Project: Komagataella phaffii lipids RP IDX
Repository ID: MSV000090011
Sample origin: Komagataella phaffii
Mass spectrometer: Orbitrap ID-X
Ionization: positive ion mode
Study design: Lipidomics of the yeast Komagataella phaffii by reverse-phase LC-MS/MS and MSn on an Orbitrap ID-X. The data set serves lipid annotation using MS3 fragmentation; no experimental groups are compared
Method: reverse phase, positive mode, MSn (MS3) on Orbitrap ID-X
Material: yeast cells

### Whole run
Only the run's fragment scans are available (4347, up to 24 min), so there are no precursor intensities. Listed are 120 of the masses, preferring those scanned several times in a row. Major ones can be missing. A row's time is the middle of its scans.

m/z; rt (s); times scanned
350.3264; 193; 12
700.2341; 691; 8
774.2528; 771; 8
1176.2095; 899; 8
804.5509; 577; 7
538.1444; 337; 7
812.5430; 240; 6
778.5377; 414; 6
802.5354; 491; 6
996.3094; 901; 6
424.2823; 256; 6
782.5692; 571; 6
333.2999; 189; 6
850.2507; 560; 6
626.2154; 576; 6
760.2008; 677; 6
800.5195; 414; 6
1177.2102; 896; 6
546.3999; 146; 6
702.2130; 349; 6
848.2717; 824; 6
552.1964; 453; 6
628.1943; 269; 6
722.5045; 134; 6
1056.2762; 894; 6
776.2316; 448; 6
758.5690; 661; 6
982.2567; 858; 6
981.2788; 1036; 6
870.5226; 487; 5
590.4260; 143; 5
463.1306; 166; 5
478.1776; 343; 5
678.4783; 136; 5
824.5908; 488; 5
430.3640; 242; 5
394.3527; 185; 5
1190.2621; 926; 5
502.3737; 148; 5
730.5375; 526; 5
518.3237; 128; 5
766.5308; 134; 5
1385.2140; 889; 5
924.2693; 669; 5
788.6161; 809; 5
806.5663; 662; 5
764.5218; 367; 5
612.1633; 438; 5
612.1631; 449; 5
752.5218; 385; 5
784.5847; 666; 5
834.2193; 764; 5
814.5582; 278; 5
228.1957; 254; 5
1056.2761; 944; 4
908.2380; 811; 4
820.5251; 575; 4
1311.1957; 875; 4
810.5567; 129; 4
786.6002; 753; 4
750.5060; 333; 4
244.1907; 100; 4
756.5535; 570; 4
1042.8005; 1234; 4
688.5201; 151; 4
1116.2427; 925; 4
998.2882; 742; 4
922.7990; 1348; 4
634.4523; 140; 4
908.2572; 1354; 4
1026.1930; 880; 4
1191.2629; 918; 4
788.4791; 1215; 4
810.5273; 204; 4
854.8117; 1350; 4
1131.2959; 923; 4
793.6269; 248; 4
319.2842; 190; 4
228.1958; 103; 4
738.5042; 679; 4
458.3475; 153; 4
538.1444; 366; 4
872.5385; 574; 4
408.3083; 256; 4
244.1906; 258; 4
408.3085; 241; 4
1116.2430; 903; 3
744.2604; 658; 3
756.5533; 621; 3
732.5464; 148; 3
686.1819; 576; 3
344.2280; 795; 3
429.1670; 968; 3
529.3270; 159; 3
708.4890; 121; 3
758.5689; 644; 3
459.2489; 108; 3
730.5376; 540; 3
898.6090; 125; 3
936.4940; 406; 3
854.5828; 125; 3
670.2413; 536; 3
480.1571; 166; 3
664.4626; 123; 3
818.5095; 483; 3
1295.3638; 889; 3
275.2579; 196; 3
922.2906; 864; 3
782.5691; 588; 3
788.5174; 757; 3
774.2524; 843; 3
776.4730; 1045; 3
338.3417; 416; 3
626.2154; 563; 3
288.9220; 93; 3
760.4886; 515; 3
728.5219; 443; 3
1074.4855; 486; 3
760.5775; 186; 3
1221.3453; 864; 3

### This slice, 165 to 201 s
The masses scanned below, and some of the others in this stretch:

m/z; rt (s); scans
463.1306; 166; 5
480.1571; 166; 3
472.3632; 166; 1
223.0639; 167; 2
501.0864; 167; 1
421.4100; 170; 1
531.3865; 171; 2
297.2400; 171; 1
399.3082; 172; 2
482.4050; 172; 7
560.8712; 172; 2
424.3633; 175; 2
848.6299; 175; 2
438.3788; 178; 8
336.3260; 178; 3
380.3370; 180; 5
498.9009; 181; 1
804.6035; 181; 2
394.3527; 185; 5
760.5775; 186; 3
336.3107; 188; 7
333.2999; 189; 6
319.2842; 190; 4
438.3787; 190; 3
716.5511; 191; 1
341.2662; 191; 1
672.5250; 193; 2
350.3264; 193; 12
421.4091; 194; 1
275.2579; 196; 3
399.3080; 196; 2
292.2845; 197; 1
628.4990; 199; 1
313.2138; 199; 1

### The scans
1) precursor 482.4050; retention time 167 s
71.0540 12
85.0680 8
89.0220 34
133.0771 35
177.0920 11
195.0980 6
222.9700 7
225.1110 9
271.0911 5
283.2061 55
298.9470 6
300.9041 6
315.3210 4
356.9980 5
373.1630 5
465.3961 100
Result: The ion is C25H56NO7+. This scan alone may not settle the call. Some main peaks are unassigned, so the spectrum may be mixed.

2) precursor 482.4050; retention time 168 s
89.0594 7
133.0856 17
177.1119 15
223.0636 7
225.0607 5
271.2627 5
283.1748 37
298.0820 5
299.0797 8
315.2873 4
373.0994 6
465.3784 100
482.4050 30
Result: C25H56NO7+; most likely C25H52O7 as [M+NH4]+. No structure assigned. (p = 0.85). Likely class: Organooxygen compounds.
Structure candidates for C25H52O7 [M+NH4]+, most likely first: 0.33 CCCCCCCCCCCCCOCCOCCOCCOCCOCCOCCO | 0.15 CC(C)CCCCCCCCCCOCCOCCOCCOCCOCCOCCO | 0.52 none of these
Peak formulas, by exact mass: 283.1748 C12H27O7+ | 465.3784 C25H53O7+ loss of NH3 | 482.4050 C25H56NO7+ (precursor)

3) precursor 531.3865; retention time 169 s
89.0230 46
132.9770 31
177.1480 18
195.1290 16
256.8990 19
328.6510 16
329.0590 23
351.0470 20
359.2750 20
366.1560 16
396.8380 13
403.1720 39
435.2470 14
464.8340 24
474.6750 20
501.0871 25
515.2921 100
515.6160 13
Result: The ion is C27H56NaO8+. Another ion of the same compound would help confirm this. Some main peaks are unassigned, so the spectrum may be mixed.

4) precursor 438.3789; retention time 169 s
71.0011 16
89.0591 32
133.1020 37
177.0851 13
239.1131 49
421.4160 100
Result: The ion is C23H52NO6+. This scan alone may not settle the call.

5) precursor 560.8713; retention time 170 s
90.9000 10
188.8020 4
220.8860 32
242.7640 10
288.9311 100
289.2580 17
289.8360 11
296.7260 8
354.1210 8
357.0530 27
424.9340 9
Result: Reads as inorganic or metal-containing ion. (p = 0.65)

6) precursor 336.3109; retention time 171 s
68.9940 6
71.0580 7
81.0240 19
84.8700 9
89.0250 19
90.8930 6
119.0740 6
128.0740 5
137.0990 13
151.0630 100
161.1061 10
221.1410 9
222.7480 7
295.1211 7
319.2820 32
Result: The ion is C18H42NO4+. This scan alone may not settle the call.

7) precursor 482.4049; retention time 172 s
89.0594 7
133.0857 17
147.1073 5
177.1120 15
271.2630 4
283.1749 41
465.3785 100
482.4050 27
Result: C25H56NO7+; most likely C25H52O7 as [M+NH4]+. No structure assigned. (p = 0.87). Likely class: Organooxygen compounds.
Structure candidates for C25H52O7 [M+NH4]+, most likely first: 0.33 CCCCCCCCCCCCCOCCOCCOCCOCCOCCOCCO | 0.15 CC(C)CCCCCCCCCCOCCOCCOCCOCCOCCOCCO | 0.52 none of these
Peak formulas, by exact mass: 283.1749 C12H27O7+ | 465.3785 C25H53O7+ loss of NH3 | 482.4050 C25H56NO7+ (precursor)

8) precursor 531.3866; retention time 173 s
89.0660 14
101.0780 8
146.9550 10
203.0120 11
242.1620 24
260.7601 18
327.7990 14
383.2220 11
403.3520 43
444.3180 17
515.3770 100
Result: The ion is C27H56NaO8+. Another ion of the same compound would help confirm this. Some main peaks are unassigned, so the spectrum may be mixed.

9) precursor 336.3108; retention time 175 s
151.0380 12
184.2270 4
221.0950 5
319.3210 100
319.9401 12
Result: The ion is C18H42NO4+. This scan alone may not settle the call. Some main peaks are unassigned, so the spectrum may be mixed.

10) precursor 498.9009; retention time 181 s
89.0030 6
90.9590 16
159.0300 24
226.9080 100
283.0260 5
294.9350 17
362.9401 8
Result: Reads as salt cluster ion. (p = 0.65)

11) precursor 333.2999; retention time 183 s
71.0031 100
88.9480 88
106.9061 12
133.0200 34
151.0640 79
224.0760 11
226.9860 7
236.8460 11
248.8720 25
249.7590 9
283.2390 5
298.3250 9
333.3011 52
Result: The ion is C19H41O4+. This scan alone may not settle the call. Some main peaks are unassigned, so the spectrum may be mixed.

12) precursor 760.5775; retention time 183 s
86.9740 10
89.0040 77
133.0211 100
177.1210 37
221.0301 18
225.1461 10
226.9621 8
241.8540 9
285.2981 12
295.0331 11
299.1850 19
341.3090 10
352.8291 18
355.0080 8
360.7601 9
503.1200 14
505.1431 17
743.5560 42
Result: The ion is C38H82NO13+. This scan alone may not settle the call. Some main peaks are unassigned, so the spectrum may be mixed.

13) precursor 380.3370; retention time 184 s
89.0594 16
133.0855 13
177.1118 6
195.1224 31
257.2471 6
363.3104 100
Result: [M+NH4]+ of C20H42O5; probably 3,6,9,12-Tetraoxatetracosan-1-ol, CCCCCCCCCCCCOCCOCCOCCOCCO or a near isomer. (p = 0.74).
Peak formulas, by exact mass: 195.1224 C8H19O5+ | 363.3104 C20H43O5+ loss of NH3

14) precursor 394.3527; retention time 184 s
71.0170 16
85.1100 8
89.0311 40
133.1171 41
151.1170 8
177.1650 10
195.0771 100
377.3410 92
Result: The ion is C21H48NO5+. This scan alone may not settle the call. Some main peaks are unassigned, so the spectrum may be mixed.

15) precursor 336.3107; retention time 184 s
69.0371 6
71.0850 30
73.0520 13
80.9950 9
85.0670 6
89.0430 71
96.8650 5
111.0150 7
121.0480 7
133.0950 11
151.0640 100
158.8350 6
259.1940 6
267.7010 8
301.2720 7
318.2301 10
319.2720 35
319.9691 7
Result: The ion is C18H42NO4+. This scan alone may not settle the call.

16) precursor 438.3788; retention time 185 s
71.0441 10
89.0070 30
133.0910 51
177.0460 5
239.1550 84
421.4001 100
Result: The ion is C23H52NO6+. This scan alone may not settle the call. Some main peaks are unassigned, so the spectrum may be mixed.

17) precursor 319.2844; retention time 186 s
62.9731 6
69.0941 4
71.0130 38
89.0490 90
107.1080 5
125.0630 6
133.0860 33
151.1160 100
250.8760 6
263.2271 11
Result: The ion is C18H39O4+. This scan alone may not settle the call. Some main peaks are unassigned, so the spectrum may be mixed.

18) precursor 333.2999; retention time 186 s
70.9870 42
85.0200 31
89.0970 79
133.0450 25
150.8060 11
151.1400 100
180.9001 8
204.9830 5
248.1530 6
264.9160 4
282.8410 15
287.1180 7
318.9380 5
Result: The ion is C19H41O4+. This scan alone may not settle the call. Some main peaks are unassigned, so the spectrum may be mixed.

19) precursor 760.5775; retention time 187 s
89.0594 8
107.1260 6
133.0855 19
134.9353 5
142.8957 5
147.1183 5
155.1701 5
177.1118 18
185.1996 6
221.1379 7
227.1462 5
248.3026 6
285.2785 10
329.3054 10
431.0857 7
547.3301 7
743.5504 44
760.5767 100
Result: C38H82NO13+; most likely C38H78O13 as [M+NH4]+. No structure assigned. (p = 0.74).
Structure candidates for C38H78O13 [M+NH4]+, most likely first: 0.30 CCCCCCCCCCCCCCOCCOCCOCCOCCOCCOCCOCCOCCOCCOCCOCCOCCO | 0.70 none of these
Peak formulas, by exact mass: 89.0594 C4H9O2+ | 133.0855 C6H13O3+ | 177.1118 C8H17O4+ | 221.1379 C10H21O5+ | 285.2785 C18H37O2+ | 329.3054 C20H41O3+ | 547.3301 C24H51O13+ | 743.5504 C38H79O13+ loss of NH3 | 760.5767 C38H82NO13+ (precursor)

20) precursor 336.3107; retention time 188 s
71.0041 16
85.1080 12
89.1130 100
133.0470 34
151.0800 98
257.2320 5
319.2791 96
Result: The ion is C18H42NO4+. This scan alone may not settle the call. Some main peaks are unassigned, so the spectrum may be mixed.

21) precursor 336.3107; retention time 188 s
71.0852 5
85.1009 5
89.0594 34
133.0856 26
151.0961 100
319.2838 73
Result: [M+NH4]+ of C18H38O4; probably Triethylene Glycol Monododecyl Ether, CCCCCCCCCCCCOCCOCCOCCO or a near isomer. (p = 0.71).
Peak formulas, by exact mass: 71.0852 C5H11+ | 85.1009 C6H13+ | 151.0961 C6H15O4+ | 319.2838 C18H39O4+ loss of NH3

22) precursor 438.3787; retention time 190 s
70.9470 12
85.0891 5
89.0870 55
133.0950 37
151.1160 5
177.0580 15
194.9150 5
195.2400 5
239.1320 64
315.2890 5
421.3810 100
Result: The ion is C23H52NO6+. This scan alone may not settle the call. Some main peaks are unassigned, so the spectrum may be mixed.

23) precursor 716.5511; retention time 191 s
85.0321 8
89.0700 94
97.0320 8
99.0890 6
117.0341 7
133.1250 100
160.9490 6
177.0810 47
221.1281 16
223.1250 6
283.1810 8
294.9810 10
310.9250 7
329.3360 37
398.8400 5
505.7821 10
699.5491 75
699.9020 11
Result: Best ion formula, uncertain: C36H78NO12+. This scan alone may not settle the call. Some main peaks are unassigned, so the spectrum may be mixed.

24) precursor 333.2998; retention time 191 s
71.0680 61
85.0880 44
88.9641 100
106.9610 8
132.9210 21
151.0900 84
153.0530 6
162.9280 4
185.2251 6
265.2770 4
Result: The ion is C19H41O4+. This scan alone may not settle the call. Some main peaks are unassigned, so the spectrum may be mixed.

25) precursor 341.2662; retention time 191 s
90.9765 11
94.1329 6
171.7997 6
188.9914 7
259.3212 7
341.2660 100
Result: The ion is C18H38NaO4+. Another ion of the same compound would help confirm this.

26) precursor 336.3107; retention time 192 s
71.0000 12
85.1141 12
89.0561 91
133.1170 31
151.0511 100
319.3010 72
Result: The ion is C18H42NO4+. This scan alone may not settle the call. Some main peaks are unassigned, so the spectrum may be mixed.

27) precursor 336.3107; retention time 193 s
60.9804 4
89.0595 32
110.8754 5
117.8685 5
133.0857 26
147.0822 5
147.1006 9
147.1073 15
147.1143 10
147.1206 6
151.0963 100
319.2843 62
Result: [M+NH4]+ of C18H38O4; a weak lead is Triethylene Glycol Monododecyl Ether, CCCCCCCCCCCCOCCOCCOCCO or something close to it. (p = 0.68). Likely class: Organooxygen compounds.
Peak formulas, by exact mass: 147.1006 C7H15O3+ | 151.0963 C6H15O4+ | 319.2843 C18H39O4+ loss of NH3

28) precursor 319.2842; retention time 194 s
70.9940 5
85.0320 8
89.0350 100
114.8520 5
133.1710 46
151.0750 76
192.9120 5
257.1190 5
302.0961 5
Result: The ion is C18H39O4+. This scan alone may not settle the call.

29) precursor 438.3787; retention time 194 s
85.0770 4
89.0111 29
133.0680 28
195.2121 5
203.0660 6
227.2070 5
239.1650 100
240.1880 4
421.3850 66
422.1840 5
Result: The ion is C23H52NO6+. This scan alone may not settle the call.

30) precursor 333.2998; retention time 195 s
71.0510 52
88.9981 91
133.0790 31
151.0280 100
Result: The ion is C19H41O4+. This scan alone may not settle the call. Some main peaks are unassigned, so the spectrum may be mixed.

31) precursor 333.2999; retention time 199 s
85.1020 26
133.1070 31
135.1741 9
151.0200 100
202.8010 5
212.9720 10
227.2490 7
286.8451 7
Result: The ion is C19H41O4+. This scan alone may not settle the call. Some main peaks are unassigned, so the spectrum may be mixed.

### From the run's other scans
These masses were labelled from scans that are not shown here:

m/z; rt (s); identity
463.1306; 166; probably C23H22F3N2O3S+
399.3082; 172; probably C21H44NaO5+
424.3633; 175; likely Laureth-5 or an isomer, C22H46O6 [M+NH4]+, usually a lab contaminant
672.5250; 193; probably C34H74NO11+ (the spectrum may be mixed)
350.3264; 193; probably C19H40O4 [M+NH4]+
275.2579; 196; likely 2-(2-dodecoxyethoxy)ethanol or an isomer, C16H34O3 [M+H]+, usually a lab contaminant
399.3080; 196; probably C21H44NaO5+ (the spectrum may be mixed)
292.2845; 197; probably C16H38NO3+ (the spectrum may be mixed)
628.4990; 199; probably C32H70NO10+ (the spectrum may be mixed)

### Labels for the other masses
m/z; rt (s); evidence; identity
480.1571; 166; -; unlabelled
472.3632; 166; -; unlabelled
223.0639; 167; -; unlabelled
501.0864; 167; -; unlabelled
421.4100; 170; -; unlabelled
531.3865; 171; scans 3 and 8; probably C27H56NaO8+ (the spectrum may be mixed)
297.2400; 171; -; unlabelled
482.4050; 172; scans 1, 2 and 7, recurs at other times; probably C25H52O7 [M+NH4]+ (perhaps background, or a peak's tail)
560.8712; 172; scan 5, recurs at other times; probably an inorganic or metal-containing ion (perhaps background, or a peak's tail)
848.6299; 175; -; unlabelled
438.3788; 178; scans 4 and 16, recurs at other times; probably C23H52NO6+ (perhaps background, or a peak's tail)
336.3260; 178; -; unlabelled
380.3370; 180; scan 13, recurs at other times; likely 3,6,9,12-Tetraoxatetracosan-1-ol or an isomer, C20H42O5 [M+NH4]+, usually a lab contaminant (perhaps background, or a peak's tail)
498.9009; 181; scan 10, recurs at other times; probably a salt cluster ion (perhaps background, or a peak's tail)
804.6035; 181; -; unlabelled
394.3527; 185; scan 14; probably C21H48NO5+ (the spectrum may be mixed)
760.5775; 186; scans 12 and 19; probably C38H78O13 [M+NH4]+
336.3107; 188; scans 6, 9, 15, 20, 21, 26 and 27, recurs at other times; likely Triethylene Glycol Monododecyl Ether or an isomer, C18H38O4 [M+NH4]+, usually a lab contaminant (perhaps background, or a peak's tail)
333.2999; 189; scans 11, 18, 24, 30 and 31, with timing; probably [M+H]+ of the molecule that gives 350.3264 (C19H40O4)
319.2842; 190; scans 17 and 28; probably C18H39O4+ (the spectrum may be mixed)
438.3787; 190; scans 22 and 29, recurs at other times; probably C23H52NO6+ (the spectrum may be mixed) (perhaps background, or a peak's tail)
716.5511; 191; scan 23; tentatively C36H78NO12+ (the spectrum may be mixed)
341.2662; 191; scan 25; probably C18H38NaO4+
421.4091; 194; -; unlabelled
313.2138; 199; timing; probably [M+K]+ of the molecule that gives 275.2579 (likely 2-(2-dodecoxyethoxy)ethanol or an isomer), usually a lab contaminant

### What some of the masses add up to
- At 193 s, 2 masses probably come from one molecule, C19H40O4: 350.3264 [M+NH4]+ and 333.2999 [M+H]+.
- At 196 s, 2 masses probably come from one molecule, likely 2-(2-dodecoxyethoxy)ethanol or an isomer (C16H34O3), usually a lab contaminant: 275.2579 [M+H]+ and 313.2138 [M+K]+.